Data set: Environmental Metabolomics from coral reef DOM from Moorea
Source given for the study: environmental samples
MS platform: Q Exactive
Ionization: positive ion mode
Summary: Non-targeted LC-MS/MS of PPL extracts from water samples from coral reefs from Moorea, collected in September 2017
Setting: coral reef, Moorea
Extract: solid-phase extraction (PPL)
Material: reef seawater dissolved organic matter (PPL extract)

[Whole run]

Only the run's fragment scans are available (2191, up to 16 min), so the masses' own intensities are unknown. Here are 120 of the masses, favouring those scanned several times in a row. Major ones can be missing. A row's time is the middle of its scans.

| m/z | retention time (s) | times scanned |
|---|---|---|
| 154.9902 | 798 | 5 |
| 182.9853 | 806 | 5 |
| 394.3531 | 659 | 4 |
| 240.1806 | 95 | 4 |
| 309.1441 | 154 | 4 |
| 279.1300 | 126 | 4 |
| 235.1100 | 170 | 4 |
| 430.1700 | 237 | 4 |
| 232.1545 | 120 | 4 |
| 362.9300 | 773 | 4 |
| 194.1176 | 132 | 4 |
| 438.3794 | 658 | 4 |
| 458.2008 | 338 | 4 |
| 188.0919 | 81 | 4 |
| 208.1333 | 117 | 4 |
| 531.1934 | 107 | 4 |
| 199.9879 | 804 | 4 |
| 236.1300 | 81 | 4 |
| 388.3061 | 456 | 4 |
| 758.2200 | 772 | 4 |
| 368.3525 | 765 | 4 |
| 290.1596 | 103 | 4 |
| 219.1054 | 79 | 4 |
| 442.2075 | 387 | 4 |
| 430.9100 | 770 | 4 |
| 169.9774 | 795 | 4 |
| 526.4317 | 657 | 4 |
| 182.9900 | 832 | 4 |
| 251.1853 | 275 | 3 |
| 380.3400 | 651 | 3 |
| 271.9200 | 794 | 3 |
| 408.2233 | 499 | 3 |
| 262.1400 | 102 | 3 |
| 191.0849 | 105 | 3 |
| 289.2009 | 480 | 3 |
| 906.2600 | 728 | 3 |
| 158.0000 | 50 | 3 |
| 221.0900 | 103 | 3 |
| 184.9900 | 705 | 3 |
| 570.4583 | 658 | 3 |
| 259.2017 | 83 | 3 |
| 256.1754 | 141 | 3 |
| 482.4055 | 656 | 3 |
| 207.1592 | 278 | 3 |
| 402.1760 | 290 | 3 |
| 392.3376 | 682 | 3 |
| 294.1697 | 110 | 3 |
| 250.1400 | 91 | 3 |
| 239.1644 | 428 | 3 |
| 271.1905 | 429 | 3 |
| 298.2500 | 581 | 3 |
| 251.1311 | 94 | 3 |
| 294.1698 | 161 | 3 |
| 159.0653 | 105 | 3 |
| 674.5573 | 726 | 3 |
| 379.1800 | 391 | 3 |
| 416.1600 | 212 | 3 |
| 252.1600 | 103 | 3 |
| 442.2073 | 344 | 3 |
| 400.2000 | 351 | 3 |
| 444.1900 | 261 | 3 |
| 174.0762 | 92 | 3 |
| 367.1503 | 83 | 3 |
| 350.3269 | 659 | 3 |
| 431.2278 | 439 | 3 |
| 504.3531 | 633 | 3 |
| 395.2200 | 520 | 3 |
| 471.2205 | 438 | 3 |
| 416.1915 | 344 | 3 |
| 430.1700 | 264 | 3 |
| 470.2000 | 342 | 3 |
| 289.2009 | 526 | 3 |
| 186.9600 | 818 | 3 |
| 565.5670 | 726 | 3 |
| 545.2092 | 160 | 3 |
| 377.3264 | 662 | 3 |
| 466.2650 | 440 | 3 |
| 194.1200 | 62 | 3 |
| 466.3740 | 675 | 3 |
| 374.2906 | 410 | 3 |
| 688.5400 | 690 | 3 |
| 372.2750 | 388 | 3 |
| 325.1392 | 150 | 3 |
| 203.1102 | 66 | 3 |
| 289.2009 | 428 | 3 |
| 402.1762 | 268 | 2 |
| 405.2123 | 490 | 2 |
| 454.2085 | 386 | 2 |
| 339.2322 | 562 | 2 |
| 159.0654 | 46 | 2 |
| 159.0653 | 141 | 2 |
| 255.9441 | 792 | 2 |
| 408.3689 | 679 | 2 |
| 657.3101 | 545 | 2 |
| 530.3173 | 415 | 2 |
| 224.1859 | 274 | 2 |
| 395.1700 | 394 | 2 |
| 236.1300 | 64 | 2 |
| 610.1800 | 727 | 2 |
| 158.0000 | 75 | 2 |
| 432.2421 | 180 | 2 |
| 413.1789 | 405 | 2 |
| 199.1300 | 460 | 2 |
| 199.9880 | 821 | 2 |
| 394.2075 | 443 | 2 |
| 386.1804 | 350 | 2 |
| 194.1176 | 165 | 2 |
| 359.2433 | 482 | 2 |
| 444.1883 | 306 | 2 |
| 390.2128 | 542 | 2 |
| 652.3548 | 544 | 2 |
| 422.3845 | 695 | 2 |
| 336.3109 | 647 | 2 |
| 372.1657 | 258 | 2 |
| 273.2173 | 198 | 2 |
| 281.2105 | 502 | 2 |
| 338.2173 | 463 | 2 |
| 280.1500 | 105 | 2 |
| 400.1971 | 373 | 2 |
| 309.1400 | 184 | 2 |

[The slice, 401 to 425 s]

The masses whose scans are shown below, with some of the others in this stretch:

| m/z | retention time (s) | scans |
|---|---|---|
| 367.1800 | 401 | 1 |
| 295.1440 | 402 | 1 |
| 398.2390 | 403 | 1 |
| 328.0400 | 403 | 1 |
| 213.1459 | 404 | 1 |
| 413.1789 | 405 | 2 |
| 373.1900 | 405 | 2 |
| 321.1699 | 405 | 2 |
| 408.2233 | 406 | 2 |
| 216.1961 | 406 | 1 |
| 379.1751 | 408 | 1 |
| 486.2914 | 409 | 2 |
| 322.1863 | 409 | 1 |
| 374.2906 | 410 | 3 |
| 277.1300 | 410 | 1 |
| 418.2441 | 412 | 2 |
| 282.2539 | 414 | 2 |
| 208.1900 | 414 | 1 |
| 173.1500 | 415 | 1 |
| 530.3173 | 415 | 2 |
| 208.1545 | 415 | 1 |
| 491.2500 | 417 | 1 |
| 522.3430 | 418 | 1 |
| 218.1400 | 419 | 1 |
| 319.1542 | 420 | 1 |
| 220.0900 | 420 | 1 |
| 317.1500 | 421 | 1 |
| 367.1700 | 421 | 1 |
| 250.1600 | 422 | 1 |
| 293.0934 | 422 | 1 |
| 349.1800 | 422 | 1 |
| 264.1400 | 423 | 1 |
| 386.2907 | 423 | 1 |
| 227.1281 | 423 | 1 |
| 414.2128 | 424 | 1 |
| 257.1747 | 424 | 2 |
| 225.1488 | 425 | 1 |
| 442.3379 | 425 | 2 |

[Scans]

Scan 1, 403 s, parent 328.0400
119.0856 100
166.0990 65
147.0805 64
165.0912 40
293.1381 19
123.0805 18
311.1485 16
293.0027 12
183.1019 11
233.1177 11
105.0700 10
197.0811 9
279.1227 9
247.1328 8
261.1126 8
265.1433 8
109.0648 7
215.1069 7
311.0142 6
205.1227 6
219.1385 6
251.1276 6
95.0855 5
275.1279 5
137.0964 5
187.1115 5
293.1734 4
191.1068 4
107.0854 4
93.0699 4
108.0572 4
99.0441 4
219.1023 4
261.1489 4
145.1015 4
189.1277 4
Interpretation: Precursor loses H2O + NH3 to 293.0027. Small ions: 123.0805 C8H11O+, 119.0856 C9H11+, 109.0648 C7H9O+, 105.0700 C8H9+, 95.0855 C7H11+. Candidate ion formulas, none certain: C14H15ClNO4S+, score 0.18. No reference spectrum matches.

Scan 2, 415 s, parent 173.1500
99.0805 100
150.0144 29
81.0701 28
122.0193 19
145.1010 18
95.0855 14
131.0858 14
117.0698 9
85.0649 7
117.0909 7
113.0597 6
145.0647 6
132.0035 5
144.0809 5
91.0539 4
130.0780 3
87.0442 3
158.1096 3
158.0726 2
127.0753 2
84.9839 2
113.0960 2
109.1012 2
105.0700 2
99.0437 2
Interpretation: No formula scored well. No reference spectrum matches.

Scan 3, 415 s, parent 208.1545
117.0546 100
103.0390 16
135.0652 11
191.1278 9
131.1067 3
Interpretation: Ion C9H22NO4+, likely [M+NH4]+ of C9H18O4; structure open. Much of the strong signal is not assigned to this ion.

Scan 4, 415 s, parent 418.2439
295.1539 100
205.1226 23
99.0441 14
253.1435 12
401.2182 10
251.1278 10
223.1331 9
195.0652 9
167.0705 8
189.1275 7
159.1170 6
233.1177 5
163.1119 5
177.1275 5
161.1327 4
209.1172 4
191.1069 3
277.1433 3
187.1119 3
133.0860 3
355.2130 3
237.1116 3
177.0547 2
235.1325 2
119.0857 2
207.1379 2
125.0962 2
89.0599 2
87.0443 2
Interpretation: The ion is C20H36NO8+. Much of the strong signal is not assigned to this ion.

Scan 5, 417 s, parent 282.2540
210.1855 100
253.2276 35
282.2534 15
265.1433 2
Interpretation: Candidate ion formulas, none certain: C16H32N3O+, score 0.84. Assuming C16H32N3O+: fragments: 253.2276 C15H29N2O+, 210.1855 C13H24NO+. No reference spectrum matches.

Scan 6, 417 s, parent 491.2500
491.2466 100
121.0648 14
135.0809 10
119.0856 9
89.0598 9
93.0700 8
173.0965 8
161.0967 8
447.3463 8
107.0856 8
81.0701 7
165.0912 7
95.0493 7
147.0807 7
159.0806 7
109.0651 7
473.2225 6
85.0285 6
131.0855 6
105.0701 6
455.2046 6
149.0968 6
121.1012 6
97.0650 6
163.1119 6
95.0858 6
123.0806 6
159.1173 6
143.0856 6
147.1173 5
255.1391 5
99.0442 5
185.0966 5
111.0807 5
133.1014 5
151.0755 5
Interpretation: Small ions: 165.0912 C10H13O2+, 163.1119 C11H15O+, 159.1173 C12H15+, 151.0755 C9H11O2+, 147.1173 C11H15+, 143.0856 C11H11+, 135.0809 C9H11O+, 133.1014 C10H13+, 131.0855 C10H11+, 123.0806 C8H11O+, 121.1012 C9H13+, 121.0648 C8H9O+, 119.0856 C9H11+, 111.0807 C7H11O+, 109.0651 C7H9O+, 107.0856 C8H11+, 105.0701 C8H9+, 99.0442 C5H7O2+, 97.0650 C6H9O+, 95.0858 C7H11+, 95.0493 C6H7O+, 93.0700 C7H9+, 89.0598 C4H9O2+, 85.0285 C4H5O2+, 81.0701 C6H9+. Often a marker: 89.0598 (polyethylene glycol unit); isomers are possible. Candidate ion formulas, none certain: C23H39O11+, score 0.21. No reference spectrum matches.

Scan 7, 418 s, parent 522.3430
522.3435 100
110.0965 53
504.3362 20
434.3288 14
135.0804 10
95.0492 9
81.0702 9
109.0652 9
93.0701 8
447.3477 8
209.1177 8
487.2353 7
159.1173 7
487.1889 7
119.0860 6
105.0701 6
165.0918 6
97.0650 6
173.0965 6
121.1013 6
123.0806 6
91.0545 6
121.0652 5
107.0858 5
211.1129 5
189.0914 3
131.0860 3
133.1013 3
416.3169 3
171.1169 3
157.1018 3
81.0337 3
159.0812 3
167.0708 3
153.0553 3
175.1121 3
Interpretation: Ion C29H48NO7+, likely [M+H]+ of C29H47NO7; structure open.
Peak assignments:
81.0337 C5H5O+
81.0702 C6H9+
91.0545 C7H7+
93.0701 C7H9+
95.0492 C6H7O+
97.0650 C6H9O+
105.0701 C8H9+
107.0858 C8H11+
109.0652 C7H9O+
110.0965 C7H12N+
119.0860 C9H11+
121.0652 C8H9O+
121.1013 C9H13+
123.0806 C8H11O+
131.0860 C10H11+
133.1013 C10H13+
135.0804 C9H11O+
153.0553 C8H9O3+
157.1018 C12H13+
159.0812 C11H11O+
159.1173 C12H15+
165.0918 C10H13O2+
167.0708 C9H11O3+
171.1169 C13H15+
173.0965 C12H13O+
175.1121 C12H15O+
189.0914 C12H13O2+
209.1177 C12H17O3+
416.3169 C26H42NO3+
447.3477 C28H47O4+ loss of CHNO3
522.3435 precursor

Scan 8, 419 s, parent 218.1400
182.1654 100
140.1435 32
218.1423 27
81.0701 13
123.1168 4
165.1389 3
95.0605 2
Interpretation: Ion C10H21ClN3+, likely [M+H]+ of C10H20ClN3; structure open.
Peak assignments:
81.0701 C6H9+
123.1168 C9H15+ loss of CH6ClN3
140.1435 C9H18N+ loss of CH3ClN2
182.1654 C10H20N3+ loss of HCl
218.1423 precursor

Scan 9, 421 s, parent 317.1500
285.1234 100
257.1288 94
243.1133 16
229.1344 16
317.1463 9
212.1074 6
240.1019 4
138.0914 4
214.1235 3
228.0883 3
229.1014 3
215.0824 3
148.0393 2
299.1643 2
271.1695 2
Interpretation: Ion C17H21N2O4+, likely [M+H]+ of C17H20N2O4; structure open.
Peak assignments:
212.1074 C14H14NO+
229.1344 C14H17N2O+ loss of C3H4O3
243.1133 C14H15N2O2+ loss of C3H6O2
257.1288 C15H17N2O2+ loss of C2H4O2
285.1234 C16H17N2O3+ loss of CH4O
317.1463 precursor

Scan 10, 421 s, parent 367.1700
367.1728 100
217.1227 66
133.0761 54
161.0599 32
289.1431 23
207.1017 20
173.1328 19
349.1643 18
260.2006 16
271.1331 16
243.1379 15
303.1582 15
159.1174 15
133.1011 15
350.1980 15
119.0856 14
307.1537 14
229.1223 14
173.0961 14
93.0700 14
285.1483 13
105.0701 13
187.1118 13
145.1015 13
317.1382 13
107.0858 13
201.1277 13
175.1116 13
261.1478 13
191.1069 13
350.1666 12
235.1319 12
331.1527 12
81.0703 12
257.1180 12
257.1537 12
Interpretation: Small ions: 173.1328 C13H17+, 159.1174 C12H15+, 145.1015 C11H13+, 133.1011 C10H13+, 133.0761 C8H9N2+, 119.0856 C9H11+, 107.0858 C8H11+, 105.0701 C8H9+, 93.0700 C7H9+, 81.0703 C6H9+. No formula scored well. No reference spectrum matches.

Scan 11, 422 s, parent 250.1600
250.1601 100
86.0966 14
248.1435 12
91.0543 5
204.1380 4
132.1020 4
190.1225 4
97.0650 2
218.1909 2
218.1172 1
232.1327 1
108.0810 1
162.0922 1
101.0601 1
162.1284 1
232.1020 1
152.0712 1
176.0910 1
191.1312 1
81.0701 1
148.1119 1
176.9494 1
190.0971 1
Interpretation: The ion is C18H20N+. This scan alone may not settle the call.

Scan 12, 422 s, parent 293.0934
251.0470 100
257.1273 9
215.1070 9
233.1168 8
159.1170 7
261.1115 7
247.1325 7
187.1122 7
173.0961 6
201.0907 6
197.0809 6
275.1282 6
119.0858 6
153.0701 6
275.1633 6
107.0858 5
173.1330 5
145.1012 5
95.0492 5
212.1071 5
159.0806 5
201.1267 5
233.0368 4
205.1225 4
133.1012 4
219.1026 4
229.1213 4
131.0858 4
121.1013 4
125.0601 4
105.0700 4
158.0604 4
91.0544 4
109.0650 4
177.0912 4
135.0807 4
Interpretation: Likely calcium adduct ion: CaC13H19NO4+.

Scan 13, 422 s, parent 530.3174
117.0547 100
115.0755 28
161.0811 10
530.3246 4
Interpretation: Ion C23H48NO12+, likely [M+NH4]+ of C23H44O12; structure open. Class: Carboxylic acids and derivatives.
Ranked candidates:
0.39 C=COCCOCCOCCOCCOCCOCCOCCOCCOCCOCC(=O)OC as [M+NH4]+
0.03 COC(=O)COCCOCCOCCOCCOCCOCCOCCOCCOCCOCCN as [M+H]+
0.03 COC(=O)COCCOCCOCCOCCOCCOCCOCCOCC(=O)OC(C)(C)C as [M+NH4]+
0.55 other
Peak assignments:
115.0755 C6H11O2+
117.0547 C5H9O3+
161.0811 C7H13O4+

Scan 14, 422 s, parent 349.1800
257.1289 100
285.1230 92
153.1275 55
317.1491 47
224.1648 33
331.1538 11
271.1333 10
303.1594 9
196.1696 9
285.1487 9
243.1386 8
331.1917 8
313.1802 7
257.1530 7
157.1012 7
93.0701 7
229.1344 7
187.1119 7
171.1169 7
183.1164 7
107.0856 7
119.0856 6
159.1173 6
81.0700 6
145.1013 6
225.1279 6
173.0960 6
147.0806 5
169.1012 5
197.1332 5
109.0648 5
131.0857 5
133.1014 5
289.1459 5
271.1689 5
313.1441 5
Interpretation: Reads as metal adduct ion.

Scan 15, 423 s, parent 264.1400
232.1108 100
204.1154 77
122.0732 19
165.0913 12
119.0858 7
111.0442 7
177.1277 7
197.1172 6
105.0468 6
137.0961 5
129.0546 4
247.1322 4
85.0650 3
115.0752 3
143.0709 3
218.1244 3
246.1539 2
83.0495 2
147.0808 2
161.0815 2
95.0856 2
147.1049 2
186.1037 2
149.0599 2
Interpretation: Small ions: 137.0961 C9H13O+, 119.0858 C9H11+. No formula scored well. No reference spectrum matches.

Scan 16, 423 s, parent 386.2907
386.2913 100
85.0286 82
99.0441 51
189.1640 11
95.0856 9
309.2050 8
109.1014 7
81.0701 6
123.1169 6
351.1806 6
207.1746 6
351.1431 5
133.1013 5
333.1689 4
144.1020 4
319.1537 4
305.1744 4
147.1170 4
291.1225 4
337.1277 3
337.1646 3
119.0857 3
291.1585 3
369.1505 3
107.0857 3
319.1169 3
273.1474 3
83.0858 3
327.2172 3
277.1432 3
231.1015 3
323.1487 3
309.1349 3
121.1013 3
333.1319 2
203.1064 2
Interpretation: [M+H]+ of CAR 14:1;O, C21H39NO5 (rule-based lipid annotation).
Peak assignments:
81.0701 C6H9+
85.0286 C4H5O2+
95.0856 C7H11+
99.0441 C5H7O2+
109.1014 C8H13+
119.0857 C9H11+
123.1169 C9H15+
133.1013 C10H13+
144.1020 C7H14NO2+
147.1170 C11H15+
189.1640 C14H21+
207.1746 C14H23O+
386.2913 precursor

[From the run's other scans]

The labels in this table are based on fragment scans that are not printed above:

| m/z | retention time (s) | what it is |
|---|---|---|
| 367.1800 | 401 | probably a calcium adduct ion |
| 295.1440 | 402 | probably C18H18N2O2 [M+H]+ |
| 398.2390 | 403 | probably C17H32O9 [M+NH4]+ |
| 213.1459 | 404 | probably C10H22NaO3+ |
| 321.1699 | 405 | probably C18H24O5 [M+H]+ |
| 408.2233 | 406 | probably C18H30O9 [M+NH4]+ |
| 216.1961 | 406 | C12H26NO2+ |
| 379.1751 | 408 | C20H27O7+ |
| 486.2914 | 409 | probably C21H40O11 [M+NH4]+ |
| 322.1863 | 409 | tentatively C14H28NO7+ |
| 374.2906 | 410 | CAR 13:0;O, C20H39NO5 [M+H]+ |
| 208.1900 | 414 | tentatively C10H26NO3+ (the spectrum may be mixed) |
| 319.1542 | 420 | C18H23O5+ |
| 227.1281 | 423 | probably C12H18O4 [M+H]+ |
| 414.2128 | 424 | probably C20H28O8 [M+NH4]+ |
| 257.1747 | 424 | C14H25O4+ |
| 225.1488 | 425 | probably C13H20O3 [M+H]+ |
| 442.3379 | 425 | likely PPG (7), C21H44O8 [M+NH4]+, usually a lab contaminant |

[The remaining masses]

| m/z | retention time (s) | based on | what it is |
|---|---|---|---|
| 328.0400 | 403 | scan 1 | unknown |
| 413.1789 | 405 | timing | probably [M+Na]+ of the molecule that gives 408.2233 (C18H30O9) |
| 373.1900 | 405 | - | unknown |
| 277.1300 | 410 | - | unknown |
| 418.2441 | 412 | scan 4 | probably C20H36NO8+ (the spectrum may be mixed) |
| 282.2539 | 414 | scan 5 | unknown |
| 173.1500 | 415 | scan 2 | unknown |
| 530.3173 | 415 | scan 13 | probably C23H44O12 [M+NH4]+ |
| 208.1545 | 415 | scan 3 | probably C9H18O4 [M+NH4]+ (the spectrum may be mixed) |
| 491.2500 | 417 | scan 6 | unknown |
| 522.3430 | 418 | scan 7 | probably C29H47NO7 [M+H]+ |
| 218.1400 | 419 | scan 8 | probably C10H20ClN3 [M+H]+ |
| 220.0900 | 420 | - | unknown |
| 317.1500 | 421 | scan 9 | probably C17H20N2O4 [M+H]+ |
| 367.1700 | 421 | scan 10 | unknown |
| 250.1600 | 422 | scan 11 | probably C18H20N+ |
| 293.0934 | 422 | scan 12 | probably a calcium adduct ion |
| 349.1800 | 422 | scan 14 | probably a metal adduct ion |
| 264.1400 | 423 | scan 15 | unknown |
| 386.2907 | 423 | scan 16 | CAR 14:1;O, C21H39NO5 [M+H]+ |

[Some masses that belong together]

- At 406 s, 2 masses probably come from one molecule, C18H30O9: 408.2233 [M+NH4]+ and 413.1789 [M+Na]+.